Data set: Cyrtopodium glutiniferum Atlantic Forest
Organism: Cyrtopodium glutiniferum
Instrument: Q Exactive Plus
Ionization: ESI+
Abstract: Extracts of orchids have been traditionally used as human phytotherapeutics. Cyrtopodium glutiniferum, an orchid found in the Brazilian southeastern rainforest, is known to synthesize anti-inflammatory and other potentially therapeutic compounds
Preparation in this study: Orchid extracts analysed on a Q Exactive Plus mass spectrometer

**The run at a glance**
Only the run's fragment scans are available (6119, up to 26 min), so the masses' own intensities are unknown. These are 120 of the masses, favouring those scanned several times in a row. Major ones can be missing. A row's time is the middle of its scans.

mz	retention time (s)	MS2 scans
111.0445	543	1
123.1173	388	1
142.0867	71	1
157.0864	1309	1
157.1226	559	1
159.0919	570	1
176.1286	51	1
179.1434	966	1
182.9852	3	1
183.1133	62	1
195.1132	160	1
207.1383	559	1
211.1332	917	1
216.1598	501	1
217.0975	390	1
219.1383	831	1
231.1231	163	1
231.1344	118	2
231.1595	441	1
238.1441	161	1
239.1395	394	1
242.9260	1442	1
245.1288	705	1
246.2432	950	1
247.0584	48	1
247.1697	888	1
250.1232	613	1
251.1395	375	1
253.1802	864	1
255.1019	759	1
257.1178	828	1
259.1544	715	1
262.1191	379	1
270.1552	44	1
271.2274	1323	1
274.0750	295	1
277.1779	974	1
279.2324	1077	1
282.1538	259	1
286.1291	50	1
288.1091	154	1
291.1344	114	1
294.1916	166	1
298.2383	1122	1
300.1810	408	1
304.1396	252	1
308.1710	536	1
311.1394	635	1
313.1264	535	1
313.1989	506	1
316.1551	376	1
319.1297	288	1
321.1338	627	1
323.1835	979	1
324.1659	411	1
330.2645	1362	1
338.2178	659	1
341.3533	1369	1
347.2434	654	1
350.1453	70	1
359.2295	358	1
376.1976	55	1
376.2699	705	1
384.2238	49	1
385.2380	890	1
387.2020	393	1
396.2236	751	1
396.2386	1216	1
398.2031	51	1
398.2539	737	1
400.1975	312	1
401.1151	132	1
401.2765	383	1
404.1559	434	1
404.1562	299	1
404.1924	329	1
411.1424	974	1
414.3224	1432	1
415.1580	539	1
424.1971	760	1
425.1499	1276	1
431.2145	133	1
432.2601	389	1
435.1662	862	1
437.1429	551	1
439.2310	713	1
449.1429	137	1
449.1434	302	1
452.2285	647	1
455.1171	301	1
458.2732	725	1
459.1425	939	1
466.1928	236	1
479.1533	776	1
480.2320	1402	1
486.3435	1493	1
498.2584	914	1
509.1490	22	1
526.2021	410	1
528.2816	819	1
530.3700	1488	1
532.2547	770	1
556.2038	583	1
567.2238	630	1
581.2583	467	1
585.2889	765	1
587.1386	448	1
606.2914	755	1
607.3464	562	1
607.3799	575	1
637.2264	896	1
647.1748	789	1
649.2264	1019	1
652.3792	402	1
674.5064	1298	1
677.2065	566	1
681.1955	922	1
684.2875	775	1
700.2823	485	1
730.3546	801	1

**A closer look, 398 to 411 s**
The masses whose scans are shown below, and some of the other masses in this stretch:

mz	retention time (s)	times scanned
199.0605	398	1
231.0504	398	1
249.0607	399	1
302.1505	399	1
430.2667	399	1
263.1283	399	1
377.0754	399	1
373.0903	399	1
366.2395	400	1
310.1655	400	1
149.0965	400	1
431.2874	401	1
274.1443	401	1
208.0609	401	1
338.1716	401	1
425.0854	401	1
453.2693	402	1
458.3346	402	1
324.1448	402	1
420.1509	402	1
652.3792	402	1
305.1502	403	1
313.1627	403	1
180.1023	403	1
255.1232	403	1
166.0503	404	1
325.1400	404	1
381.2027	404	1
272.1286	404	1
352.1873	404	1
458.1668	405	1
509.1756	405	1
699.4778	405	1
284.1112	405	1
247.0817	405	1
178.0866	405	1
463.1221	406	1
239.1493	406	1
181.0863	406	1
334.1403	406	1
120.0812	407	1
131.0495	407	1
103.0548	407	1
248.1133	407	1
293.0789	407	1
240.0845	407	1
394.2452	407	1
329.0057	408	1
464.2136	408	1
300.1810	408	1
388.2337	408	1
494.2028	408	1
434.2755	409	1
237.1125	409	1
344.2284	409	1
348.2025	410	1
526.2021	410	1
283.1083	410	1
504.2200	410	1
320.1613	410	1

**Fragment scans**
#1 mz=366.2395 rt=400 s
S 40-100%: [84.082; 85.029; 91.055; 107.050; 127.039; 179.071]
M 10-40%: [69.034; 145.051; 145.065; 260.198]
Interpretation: Formula candidates: C19H32N3O4+, score 0.59. Top candidate: [M+H]+ of C19H31N3O4. If C19H32N3O4+: assigned product ions: 260.198 C12H26N3O3+, 179.071 C10H11O3+, 145.065 C10H9O+, 145.051 C6H9O4+, 127.039 C6H7O3+, 107.050 C7H7O+, 91.055 C7H7+, 85.029 C4H5O2+, 84.082 C5H10N+, 69.034 C4H5O+. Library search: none.

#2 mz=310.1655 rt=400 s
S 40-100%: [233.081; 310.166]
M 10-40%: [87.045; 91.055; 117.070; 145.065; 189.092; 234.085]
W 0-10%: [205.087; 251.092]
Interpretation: The ion is C16H24NO5+. Estimated probability 0.96.
Peak formulas, by exact mass: 310.166 precursor | 251.092 C13H15O5+ (loss of C3H9N) | 233.081 C13H13O4+ | 205.087 C12H13O3+ | 189.092 C12H13O2+ | 145.065 C10H9O+ | 117.070 C9H9+ | 91.055 C7H7+ | 87.045 C4H7O2+

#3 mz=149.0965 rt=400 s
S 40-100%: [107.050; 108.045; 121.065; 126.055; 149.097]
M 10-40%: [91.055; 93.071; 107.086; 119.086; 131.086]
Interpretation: The ion is C10H13O+. Estimated probability 0.99.
Peak formulas, by exact mass: 149.097 precursor | 131.086 C10H11+ (loss of H2O) | 121.065 C8H9O+ (loss of C2H4) | 119.086 C9H11+ (loss of CH2O) | 107.086 C8H11+ (loss of C2H2O) | 107.050 C7H7O+ (loss of C3H6) | 93.071 C7H9+ (loss of C3H4O) | 91.055 C7H7+ (loss of C3H6O)

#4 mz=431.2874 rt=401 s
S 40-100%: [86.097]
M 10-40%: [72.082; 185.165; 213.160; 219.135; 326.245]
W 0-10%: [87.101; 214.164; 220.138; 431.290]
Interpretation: Ion C20H39N4O6+, likely [M+H]+ of C20H38N4O6; structure open. Estimated probability 0.98. Likely class: Polypeptides.
Peak formulas, by exact mass: 431.290 precursor | 326.245 C17H32N3O3+ | 219.135 C9H19N2O4+ | 213.160 C11H21N2O2+ | 185.165 C10H21N2O+ | 86.097 C5H12N+ | 72.082 C4H10N+

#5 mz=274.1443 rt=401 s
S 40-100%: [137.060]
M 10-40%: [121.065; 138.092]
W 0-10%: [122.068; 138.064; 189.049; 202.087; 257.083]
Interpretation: Ion C16H20NO3+, likely [M+H]+ of C16H19NO3; structure open. Estimated probability 0.99.
Peak formulas, by exact mass: 202.087 C12H12NO2+ (loss of C4H8O) | 138.092 C8H12NO+ | 137.060 C8H9O2+ | 121.065 C8H9O+

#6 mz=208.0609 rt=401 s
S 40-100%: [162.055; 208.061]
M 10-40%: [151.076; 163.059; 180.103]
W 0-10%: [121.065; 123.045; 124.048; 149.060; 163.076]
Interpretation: Ion C10H10NO4+, likely [M+H]+ of C10H9NO4; structure open. Estimated probability 0.82.
Peak formulas, by exact mass: 208.061 precursor | 162.055 C9H8NO2+ (loss of CH2O2) | 149.060 C9H9O2+ (loss of CHNO2) | 123.045 C7H7O2+ (loss of C3H3NO2) | 121.065 C8H9O+ (loss of C2HNO3)

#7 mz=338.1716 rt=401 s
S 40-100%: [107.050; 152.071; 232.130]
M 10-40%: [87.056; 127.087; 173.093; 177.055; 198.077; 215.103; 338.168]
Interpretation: Ion C16H24N3O5+, likely [M+H]+ of C16H23N3O5; structure open. Estimated probability 0.98. Likely class: Carboxylic acids and derivatives.
Peak formulas, by exact mass: 232.130 C9H18N3O4+ | 215.103 C9H15N2O4+ | 198.077 C9H12NO4+ | 177.055 C10H9O3+ | 173.093 C7H13N2O3+ | 152.071 C8H10NO2+ | 127.087 C6H11N2O+ | 107.050 C7H7O+ | 87.056 C3H7N2O+

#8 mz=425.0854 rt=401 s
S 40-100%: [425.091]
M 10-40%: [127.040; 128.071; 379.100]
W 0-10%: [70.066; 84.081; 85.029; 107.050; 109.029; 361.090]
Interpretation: By mass alone: 128.071 C6H10NO2+, 127.040 C6H7O3+, 109.029 C6H5O2+, 107.050 C7H7O+, 85.029 C4H5O2+, 84.081 C5H10N+, 70.066 C4H8N+. Commonly read as 84.081 (lysine or pipecolate immonium), 70.066 (proline immonium), though other structures fit. No confident formula. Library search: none.

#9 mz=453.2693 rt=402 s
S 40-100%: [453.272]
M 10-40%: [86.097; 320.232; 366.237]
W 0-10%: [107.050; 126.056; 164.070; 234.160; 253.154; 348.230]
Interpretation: Elutes with scan 4, and the two masses fit one molecule, C20H38N4O6, as [M+H]+ there and [M+Na]+ here. That would make the ion C20H38N4NaO6+.
Peak formulas, by exact mass: 453.272 precursor | 348.230 C19H30N3O3+ | 320.232 C16H31N3NaO2+ | 253.154 C11H22N2NaO3+ | 234.160 C11H21N3NaO+ | 164.070 C7H11NNaO2+ | 126.056 C6H8NO2+ | 107.050 C7H7O+ | 86.097 C5H12N+

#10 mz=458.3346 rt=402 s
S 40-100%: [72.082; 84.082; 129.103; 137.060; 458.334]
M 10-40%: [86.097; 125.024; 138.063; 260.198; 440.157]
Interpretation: Ion C22H44N5O5+, likely [M+H]+ of C22H43N5O5; structure open. Estimated probability 0.97.
Peak formulas, by exact mass: 458.334 precursor | 260.198 C12H26N3O3+ | 137.060 C8H9O2+ | 129.103 C6H13N2O+ | 125.024 C6H5O3+ | 86.097 C5H12N+ | 84.082 C5H10N+ | 72.082 C4H10N+

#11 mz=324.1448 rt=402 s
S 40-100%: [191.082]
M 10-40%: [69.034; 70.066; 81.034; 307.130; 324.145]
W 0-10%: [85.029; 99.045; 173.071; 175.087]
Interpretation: By mass alone: 99.045 C5H7O2+, 85.029 C4H5O2+, 81.034 C5H5O+, 70.066 C4H8N+, 69.034 C4H5O+. No confident formula. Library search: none.

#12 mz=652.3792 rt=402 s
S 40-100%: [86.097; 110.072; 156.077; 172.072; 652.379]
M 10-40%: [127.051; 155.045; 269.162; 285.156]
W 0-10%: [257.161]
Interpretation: Ion C29H50N9O8+, likely [M+H]+ of C29H49N9O8; structure open. Estimated probability 0.99.
Peak formulas, by exact mass: 652.379 precursor | 257.161 C9H19N7O2+• | 172.072 C6H10N3O3+ | 156.077 C6H10N3O2+ | 155.045 C6H7N2O3+ | 127.051 C5H7N2O2+ | 110.072 C5H8N3+ | 86.097 C5H12N+

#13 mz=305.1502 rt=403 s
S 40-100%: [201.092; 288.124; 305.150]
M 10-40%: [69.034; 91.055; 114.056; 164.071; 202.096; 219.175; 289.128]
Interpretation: The ion is C16H21N2O4+. Estimated probability 0.98.
Peak formulas, by exact mass: 305.150 precursor | 288.124 C16H18NO4+ (loss of NH3) | 201.092 C13H13O2+ | 164.071 C9H10NO2+ | 114.056 C5H8NO2+ | 91.055 C7H7+ | 69.034 C4H5O+

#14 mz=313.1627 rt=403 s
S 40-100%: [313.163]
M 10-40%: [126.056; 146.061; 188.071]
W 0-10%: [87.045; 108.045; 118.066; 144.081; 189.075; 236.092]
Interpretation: By mass alone: 146.061 C9H8NO+, 144.081 C10H10N+, 126.056 C6H8NO2+, 118.066 C8H8N+, 108.045 C6H6NO+, 87.045 C4H7O2+. No confident formula. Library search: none.

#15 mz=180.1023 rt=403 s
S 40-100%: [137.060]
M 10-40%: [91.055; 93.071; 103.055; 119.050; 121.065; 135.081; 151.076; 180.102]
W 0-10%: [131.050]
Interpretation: The ion is C10H14NO2+. Estimated probability 1.00.
Peak formulas, by exact mass: 180.102 precursor | 151.076 C9H11O2+ (loss of CH3N) | 137.060 C8H9O2+ (loss of C2H5N) | 135.081 C9H11O+ (loss of CH3NO) | 131.050 C9H7O+ | 121.065 C8H9O+ (loss of C2H5NO) | 119.050 C8H7O+ (loss of C2H7NO) | 103.055 C8H7+ (loss of C2H7NO2) | 93.071 C7H9+ (loss of C3H5NO2) | 91.055 C7H7+ (loss of C3H7NO2)

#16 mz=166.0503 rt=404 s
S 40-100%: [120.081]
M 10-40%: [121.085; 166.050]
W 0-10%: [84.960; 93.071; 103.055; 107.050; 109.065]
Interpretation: Ion formula probably C8H8NO3+. Much of the strong signal is not assigned to this ion.

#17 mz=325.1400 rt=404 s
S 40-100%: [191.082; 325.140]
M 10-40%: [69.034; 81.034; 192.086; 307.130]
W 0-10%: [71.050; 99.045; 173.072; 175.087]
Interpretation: Tentatively Quinoxalinedione + 2Methyl +, Cc1cc2[nH]c(=O)c(=O)n(CC(O)C(O)C(O)CO)c2cc1C (C15H20N2O6, [M+H]+). Estimated probability 0.55. Likely class: Diazanaphthalenes.
Structure candidates for C15H20N2O6 [M+H]+, most likely first: 0.55 Quinoxalinedione + 2Methyl +, Cc1cc2[nH]c(=O)c(=O)n(CC(O)C(O)C(O)CO)c2cc1C | 0.45 other
Peak formulas, by exact mass: 325.140 precursor | 307.130 C15H19N2O5+ (loss of H2O) | 191.082 C10H11N2O2+ | 175.087 C10H11N2O+ | 173.072 C10H9N2O+ | 99.045 C5H7O2+ | 81.034 C5H5O+ | 71.050 C4H7O+ | 69.034 C4H5O+

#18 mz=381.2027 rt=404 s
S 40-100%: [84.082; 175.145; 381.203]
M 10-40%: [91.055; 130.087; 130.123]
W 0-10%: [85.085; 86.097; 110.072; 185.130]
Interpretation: Formula candidates: C19H29N2O6+, score 0.56. Top candidate: [M+H]+ of C19H28N2O6. If C19H29N2O6+: fragment formulas: 185.130 C9H17N2O2+, 175.145 C8H19N2O2+, 130.123 C7H16NO+, 130.087 C6H12NO2+, 91.055 C7H7+, 86.097 C5H12N+, 84.082 C5H10N+. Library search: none.

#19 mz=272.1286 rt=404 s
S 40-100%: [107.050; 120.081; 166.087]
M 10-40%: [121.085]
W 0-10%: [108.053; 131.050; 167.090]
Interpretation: Level 2: C16H17NO3 | [M+H]+ | C(NC(Cc1ccccc1)C(=O)O)c1ccccc1O.
Peak formulas, by exact mass: 166.087 C9H12NO2+ (piece *NC(Cc1ccccc1)C(=O)O) | 131.050 C9H7O+ | 120.081 C8H10N+ phenylalanine immonium | 107.050 C7H7O+ (piece *Cc1ccccc1O)

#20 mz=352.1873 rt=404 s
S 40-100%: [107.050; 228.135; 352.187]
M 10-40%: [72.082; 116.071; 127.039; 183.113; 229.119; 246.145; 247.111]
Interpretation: Ion C17H26N3O5+, likely [M+H]+ of C17H25N3O5; structure open. Estimated probability 0.79.
Peak formulas, by exact mass: 352.187 precursor | 247.111 C16H13N3+• | 246.145 C10H20N3O4+ | 229.119 C10H17N2O4+ | 228.135 C10H18N3O3+ | 183.113 C9H15N2O2+ | 127.039 C6H7O3+ | 116.071 C5H10NO2+ | 107.050 C7H7O+ | 72.082 C4H10N+

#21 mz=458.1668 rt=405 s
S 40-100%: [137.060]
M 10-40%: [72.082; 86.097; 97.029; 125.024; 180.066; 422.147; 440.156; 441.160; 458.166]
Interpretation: Ion C20H28NO11+, likely [M+H]+ of C20H27NO11; structure open. Estimated probability 0.87.
Peak formulas, by exact mass: 458.166 precursor | 440.156 C20H26NO10+ (loss of H2O) | 422.147 C20H24NO9+ (loss of 2 H2O) | 180.066 C9H10NO3+ | 137.060 C8H9O2+ | 125.024 C6H5O3+ | 97.029 C5H5O2+ | 86.097 C5H12N+ | 72.082 C4H10N+

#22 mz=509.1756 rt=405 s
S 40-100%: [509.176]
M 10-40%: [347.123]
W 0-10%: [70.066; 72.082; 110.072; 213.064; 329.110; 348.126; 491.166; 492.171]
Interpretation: Ion formula probably C21H30N2NaO11+. Estimated probability 0.51.
Peak formulas, by exact mass: 509.176 precursor | 491.166 C21H28N2NaO10+ (loss of H2O) | 347.123 C15H20N2NaO6+ | 329.110 C11H21O11+ | 213.064 C10H10N2NaO2+ | 72.082 C4H10N+ | 70.066 C4H8N+

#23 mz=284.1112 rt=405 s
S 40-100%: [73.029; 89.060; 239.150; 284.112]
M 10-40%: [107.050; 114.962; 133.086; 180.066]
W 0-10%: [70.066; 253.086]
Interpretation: By mass alone: 133.086 C6H13O3+, 107.050 C7H7O+, 89.060 C4H9O2+, 73.029 C3H5O2+, 70.066 C4H8N+. Commonly read as 133.086 (polyethylene glycol unit), 89.060 (polyethylene glycol unit), though other structures fit. No confident formula. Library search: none.

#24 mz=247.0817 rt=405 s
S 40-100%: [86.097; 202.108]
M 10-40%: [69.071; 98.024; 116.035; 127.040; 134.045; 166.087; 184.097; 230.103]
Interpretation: By mass alone: 127.040 C6H7O3+, 116.035 C4H6NO3+, 98.024 C4H4NO2+, 69.071 C5H9+. No confident formula. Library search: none.

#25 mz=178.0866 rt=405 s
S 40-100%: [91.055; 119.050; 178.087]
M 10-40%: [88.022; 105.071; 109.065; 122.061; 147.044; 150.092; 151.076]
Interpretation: The ion is C10H12NO2+. Estimated probability 0.99.
Peak formulas, by exact mass: 178.087 precursor | 151.076 C9H11O2+ (loss of HCN) | 150.092 C9H12NO+ (loss of CO) | 147.044 C9H7O2+ (loss of CH5N) | 122.061 C7H8NO+ (loss of C3H4O) | 119.050 C8H7O+ (loss of C2H5NO) | 109.065 C7H9O+ (loss of C3H3NO) | 105.071 C8H9+ (loss of C2H3NO2) | 91.055 C7H7+ (loss of C3H5NO2)

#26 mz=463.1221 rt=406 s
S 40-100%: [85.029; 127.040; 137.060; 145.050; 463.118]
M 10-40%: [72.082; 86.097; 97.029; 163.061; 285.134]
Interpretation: By mass alone: 163.061 C6H11O5+, 127.040 C6H7O3+, 97.029 C5H5O2+, 86.097 C5H12N+, 85.029 C4H5O2+, 72.082 C4H10N+. Commonly read as 163.061 (hexose oxonium), 86.097 (leucine or isoleucine immonium), though other structures fit. No confident formula. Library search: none.

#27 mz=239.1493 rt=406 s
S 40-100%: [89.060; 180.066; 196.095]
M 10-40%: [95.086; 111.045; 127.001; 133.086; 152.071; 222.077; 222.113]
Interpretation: Ion C10H23O6+, likely [M+H]+ of C10H22O6; structure open. Estimated probability 0.76.
Structure candidates for C10H22O6 [M+H]+, most likely first: 0.31 pentaethylene glycol, OCCOCCOCCOCCOCCO | 0.69 other
Peak formulas, by exact mass: 133.086 C6H13O3+ | 111.045 C6H7O2+ | 95.086 C7H11+ | 89.060 C4H9O2+

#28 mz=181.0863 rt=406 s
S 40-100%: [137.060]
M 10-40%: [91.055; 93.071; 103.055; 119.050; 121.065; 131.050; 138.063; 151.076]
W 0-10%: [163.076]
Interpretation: The ion is C10H13O3+. Estimated probability 1.00. Likely class: Phenols.
Peak formulas, by exact mass: 163.076 C10H11O2+ (loss of H2O) | 151.076 C9H11O2+ (loss of CH2O) | 137.060 C8H9O2+ (loss of C2H4O) | 131.050 C9H7O+ | 121.065 C8H9O+ (loss of C2H4O2) | 119.050 C8H7O+ (loss of C2H6O2) | 103.055 C8H7+ (loss of C2H6O3) | 93.071 C7H9+ (loss of C3H4O3) | 91.055 C7H7+ (loss of C3H6O3)

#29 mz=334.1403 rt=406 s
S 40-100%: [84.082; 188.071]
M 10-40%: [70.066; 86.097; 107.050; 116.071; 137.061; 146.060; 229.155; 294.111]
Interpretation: Ion C16H20N3O5+, likely [M+H]+ of C16H19N3O5; structure open. Estimated probability 0.87. Likely class: Carboxylic acids and derivatives.
Structure candidates for C16H19N3O5 [M+H]+, most likely first: 0.16 Golotimod, NC(CCC(=O)NC(Cc1c[nH]c2ccccc12)C(=O)O)C(=O)O | 0.84 other
Peak formulas, by exact mass: 294.111 C13H16N3O5+ (loss of C3H4) | 188.071 C11H10NO2+ | 146.060 C9H8NO+ | 137.061 C8H9O2+ | 116.071 C5H10NO2+ | 107.050 C7H7O+ | 86.097 C5H12N+ | 84.082 C5H10N+ | 70.066 C4H8N+

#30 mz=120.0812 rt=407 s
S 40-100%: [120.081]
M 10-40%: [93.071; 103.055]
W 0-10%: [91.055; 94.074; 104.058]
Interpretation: The ion is C8H10N+. Estimated probability 1.00.
Peak formulas, by exact mass: 120.081 precursor | 103.055 C8H7+ (loss of NH3) | 93.071 C7H9+ (loss of HCN) | 91.055 C7H7+ (loss of CH3N)

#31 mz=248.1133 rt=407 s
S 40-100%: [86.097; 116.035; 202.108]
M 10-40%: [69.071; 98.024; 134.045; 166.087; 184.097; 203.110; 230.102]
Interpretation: Ion C10H18NO6+, likely [M+H]+ of C10H17NO6; structure open. Estimated probability 0.98. Likely class: Carboxylic acids and derivatives.
Structure candidates for C10H17NO6 [M+H]+, most likely first: 0.16 CCC(C)C(NC(=O)C(O)CC(=O)O)C(=O)O (in silico) | 0.05 CCC(C)C(NC(=O)CC(O)C(=O)O)C(=O)O | 0.79 other
Peak formulas, by exact mass: 202.108 C9H16NO4+ (loss of CH2O2) | 184.097 C9H14NO3+ (loss of CH2O2 + H2O) | 166.087 C9H12NO2+ | 134.045 C4H8NO4+ | 116.035 C4H6NO3+ | 98.024 C4H4NO2+ | 86.097 C5H12N+ | 69.071 C5H9+

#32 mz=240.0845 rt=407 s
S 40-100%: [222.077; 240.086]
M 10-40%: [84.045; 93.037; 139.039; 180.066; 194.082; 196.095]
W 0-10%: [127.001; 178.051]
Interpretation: Ion C9H15NNaO5+, likely [M+Na]+ of C9H15NO5; structure open. Estimated probability 0.91. Likely class: Carboxylic acids and derivatives. Another ion of the same compound would help confirm this.
Peak formulas, by exact mass: 240.086 precursor | 196.095 C8H15NNaO3+ (loss of CO2) | 180.066 C9H10NO3+ | 139.039 C7H7O3+ | 127.001 C3H4NaO4+ | 84.045 C4H6NO+

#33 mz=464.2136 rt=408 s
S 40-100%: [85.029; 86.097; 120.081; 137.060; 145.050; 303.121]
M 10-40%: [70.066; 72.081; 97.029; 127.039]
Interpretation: The ion is C20H34NO11+. Estimated probability 0.99.
Peak formulas, by exact mass: 145.050 C6H9O4+ | 137.060 C8H9O2+ | 127.039 C6H7O3+ | 97.029 C5H5O2+ | 85.029 C4H5O2+

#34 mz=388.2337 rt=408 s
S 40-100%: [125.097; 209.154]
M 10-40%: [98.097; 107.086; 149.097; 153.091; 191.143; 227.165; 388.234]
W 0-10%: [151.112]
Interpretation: The ion is C19H34NO7+. Estimated probability 1.00.
Peak formulas, by exact mass: 388.234 precursor | 227.165 C13H23O3+ | 209.154 C13H21O2+ | 191.143 C13H19O+ | 153.091 C9H13O2+ | 151.112 C10H15O+ | 149.097 C10H13O+ | 125.097 C8H13O+ | 107.086 C8H11+

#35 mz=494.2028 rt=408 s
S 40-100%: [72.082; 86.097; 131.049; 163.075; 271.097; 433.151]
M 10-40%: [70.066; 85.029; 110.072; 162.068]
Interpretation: By mass alone: 131.049 C9H7O+, 110.072 C5H8N3+, 86.097 C5H12N+, 85.029 C4H5O2+, 72.082 C4H10N+, 70.066 C4H8N+. Commonly read as 110.072 (histidine immonium), 86.097 (leucine or isoleucine immonium), 70.066 (proline immonium), though other structures fit. No confident formula. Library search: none.

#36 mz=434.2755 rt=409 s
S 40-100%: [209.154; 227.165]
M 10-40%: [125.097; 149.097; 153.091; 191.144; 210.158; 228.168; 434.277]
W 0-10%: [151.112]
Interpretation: Ion C21H40NO8+, likely [M+NH4]+ of C21H36O8; structure open. Estimated probability 0.79.
Peak formulas, by exact mass: 434.277 precursor | 227.165 C13H23O3+ | 209.154 C13H21O2+ | 191.144 C13H19O+ | 153.091 C9H13O2+ | 151.112 C10H15O+ | 149.097 C10H13O+ | 125.097 C8H13O+

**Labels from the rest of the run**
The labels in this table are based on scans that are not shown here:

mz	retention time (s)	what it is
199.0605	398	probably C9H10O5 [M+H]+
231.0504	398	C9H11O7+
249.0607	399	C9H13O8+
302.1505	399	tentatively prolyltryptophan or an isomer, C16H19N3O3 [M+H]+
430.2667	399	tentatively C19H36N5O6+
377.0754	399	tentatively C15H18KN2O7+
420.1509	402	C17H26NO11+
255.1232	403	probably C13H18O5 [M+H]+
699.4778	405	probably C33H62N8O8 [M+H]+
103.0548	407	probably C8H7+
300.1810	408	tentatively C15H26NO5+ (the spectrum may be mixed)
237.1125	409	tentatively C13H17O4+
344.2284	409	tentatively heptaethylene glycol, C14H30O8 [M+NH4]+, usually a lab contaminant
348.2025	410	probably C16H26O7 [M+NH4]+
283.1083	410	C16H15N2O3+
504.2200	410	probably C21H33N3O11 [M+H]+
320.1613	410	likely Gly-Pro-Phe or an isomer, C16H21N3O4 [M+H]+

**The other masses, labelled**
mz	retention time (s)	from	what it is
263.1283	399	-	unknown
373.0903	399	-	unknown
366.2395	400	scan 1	unknown
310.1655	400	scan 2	C16H24NO5+
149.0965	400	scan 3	C10H13O+
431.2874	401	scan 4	probably C20H38N4O6 [M+H]+
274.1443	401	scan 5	probably C16H19NO3 [M+H]+
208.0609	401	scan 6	probably C10H9NO4 [M+H]+
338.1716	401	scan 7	probably C16H23N3O5 [M+H]+
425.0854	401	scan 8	unknown
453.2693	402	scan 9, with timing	probably [M+Na]+ of the molecule that gives 431.2874 (C20H38N4O6)
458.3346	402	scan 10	probably C22H43N5O5 [M+H]+
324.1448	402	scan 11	unknown
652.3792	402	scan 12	probably C29H49N9O8 [M+H]+
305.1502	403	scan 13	C16H21N2O4+
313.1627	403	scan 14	unknown
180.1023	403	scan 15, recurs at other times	C10H14NO2+ (perhaps background, or a peak's tail)
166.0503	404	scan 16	tentatively C8H8NO3+ (the spectrum may be mixed)
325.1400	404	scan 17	tentatively Quinoxalinedione + 2Methyl +, C15H20N2O6 [M+H]+
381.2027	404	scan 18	unknown
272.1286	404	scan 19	putatively O=C(O)C(Cc1ccccc1)NCc1ccccc1O, C16H17NO3 [M+H]+
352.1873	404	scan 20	probably C17H25N3O5 [M+H]+
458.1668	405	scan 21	probably C20H27NO11 [M+H]+
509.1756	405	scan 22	tentatively C21H30N2NaO11+
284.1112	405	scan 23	unknown
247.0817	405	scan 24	unknown
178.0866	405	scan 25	C10H12NO2+
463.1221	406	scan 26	unknown
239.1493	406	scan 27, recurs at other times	probably C10H22O6 [M+H]+ (perhaps background, or a peak's tail)
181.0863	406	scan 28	C10H13O3+
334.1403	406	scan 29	probably C16H19N3O5 [M+H]+
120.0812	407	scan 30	C8H10N+
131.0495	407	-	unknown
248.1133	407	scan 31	probably C10H17NO6 [M+H]+
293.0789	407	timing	probably [M+K]+ of the molecule that gives 255.1232 (C13H18O5)
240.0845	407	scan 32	probably C9H15NO5 [M+Na]+
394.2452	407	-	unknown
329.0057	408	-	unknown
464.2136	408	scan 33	C20H34NO11+
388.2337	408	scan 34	C19H34NO7+
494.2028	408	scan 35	unknown
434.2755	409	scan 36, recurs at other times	probably C21H36O8 [M+NH4]+ (perhaps background, or a peak's tail)
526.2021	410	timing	probably [M+Na]+ of the molecule that gives 504.2200 (C21H33N3O11)

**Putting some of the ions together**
- At 401 s, 2 masses probably come from one molecule, C20H38N4O6: 431.2874 [M+H]+ and 453.2693 [M+Na]+.
- At 403 s, 2 masses probably come from one molecule, C13H18O5: 255.1232 [M+H]+ and 293.0789 [M+K]+.
- At 410 s, 2 masses probably come from one molecule, C21H33N3O11: 504.2200 [M+H]+ and 526.2021 [M+Na]+.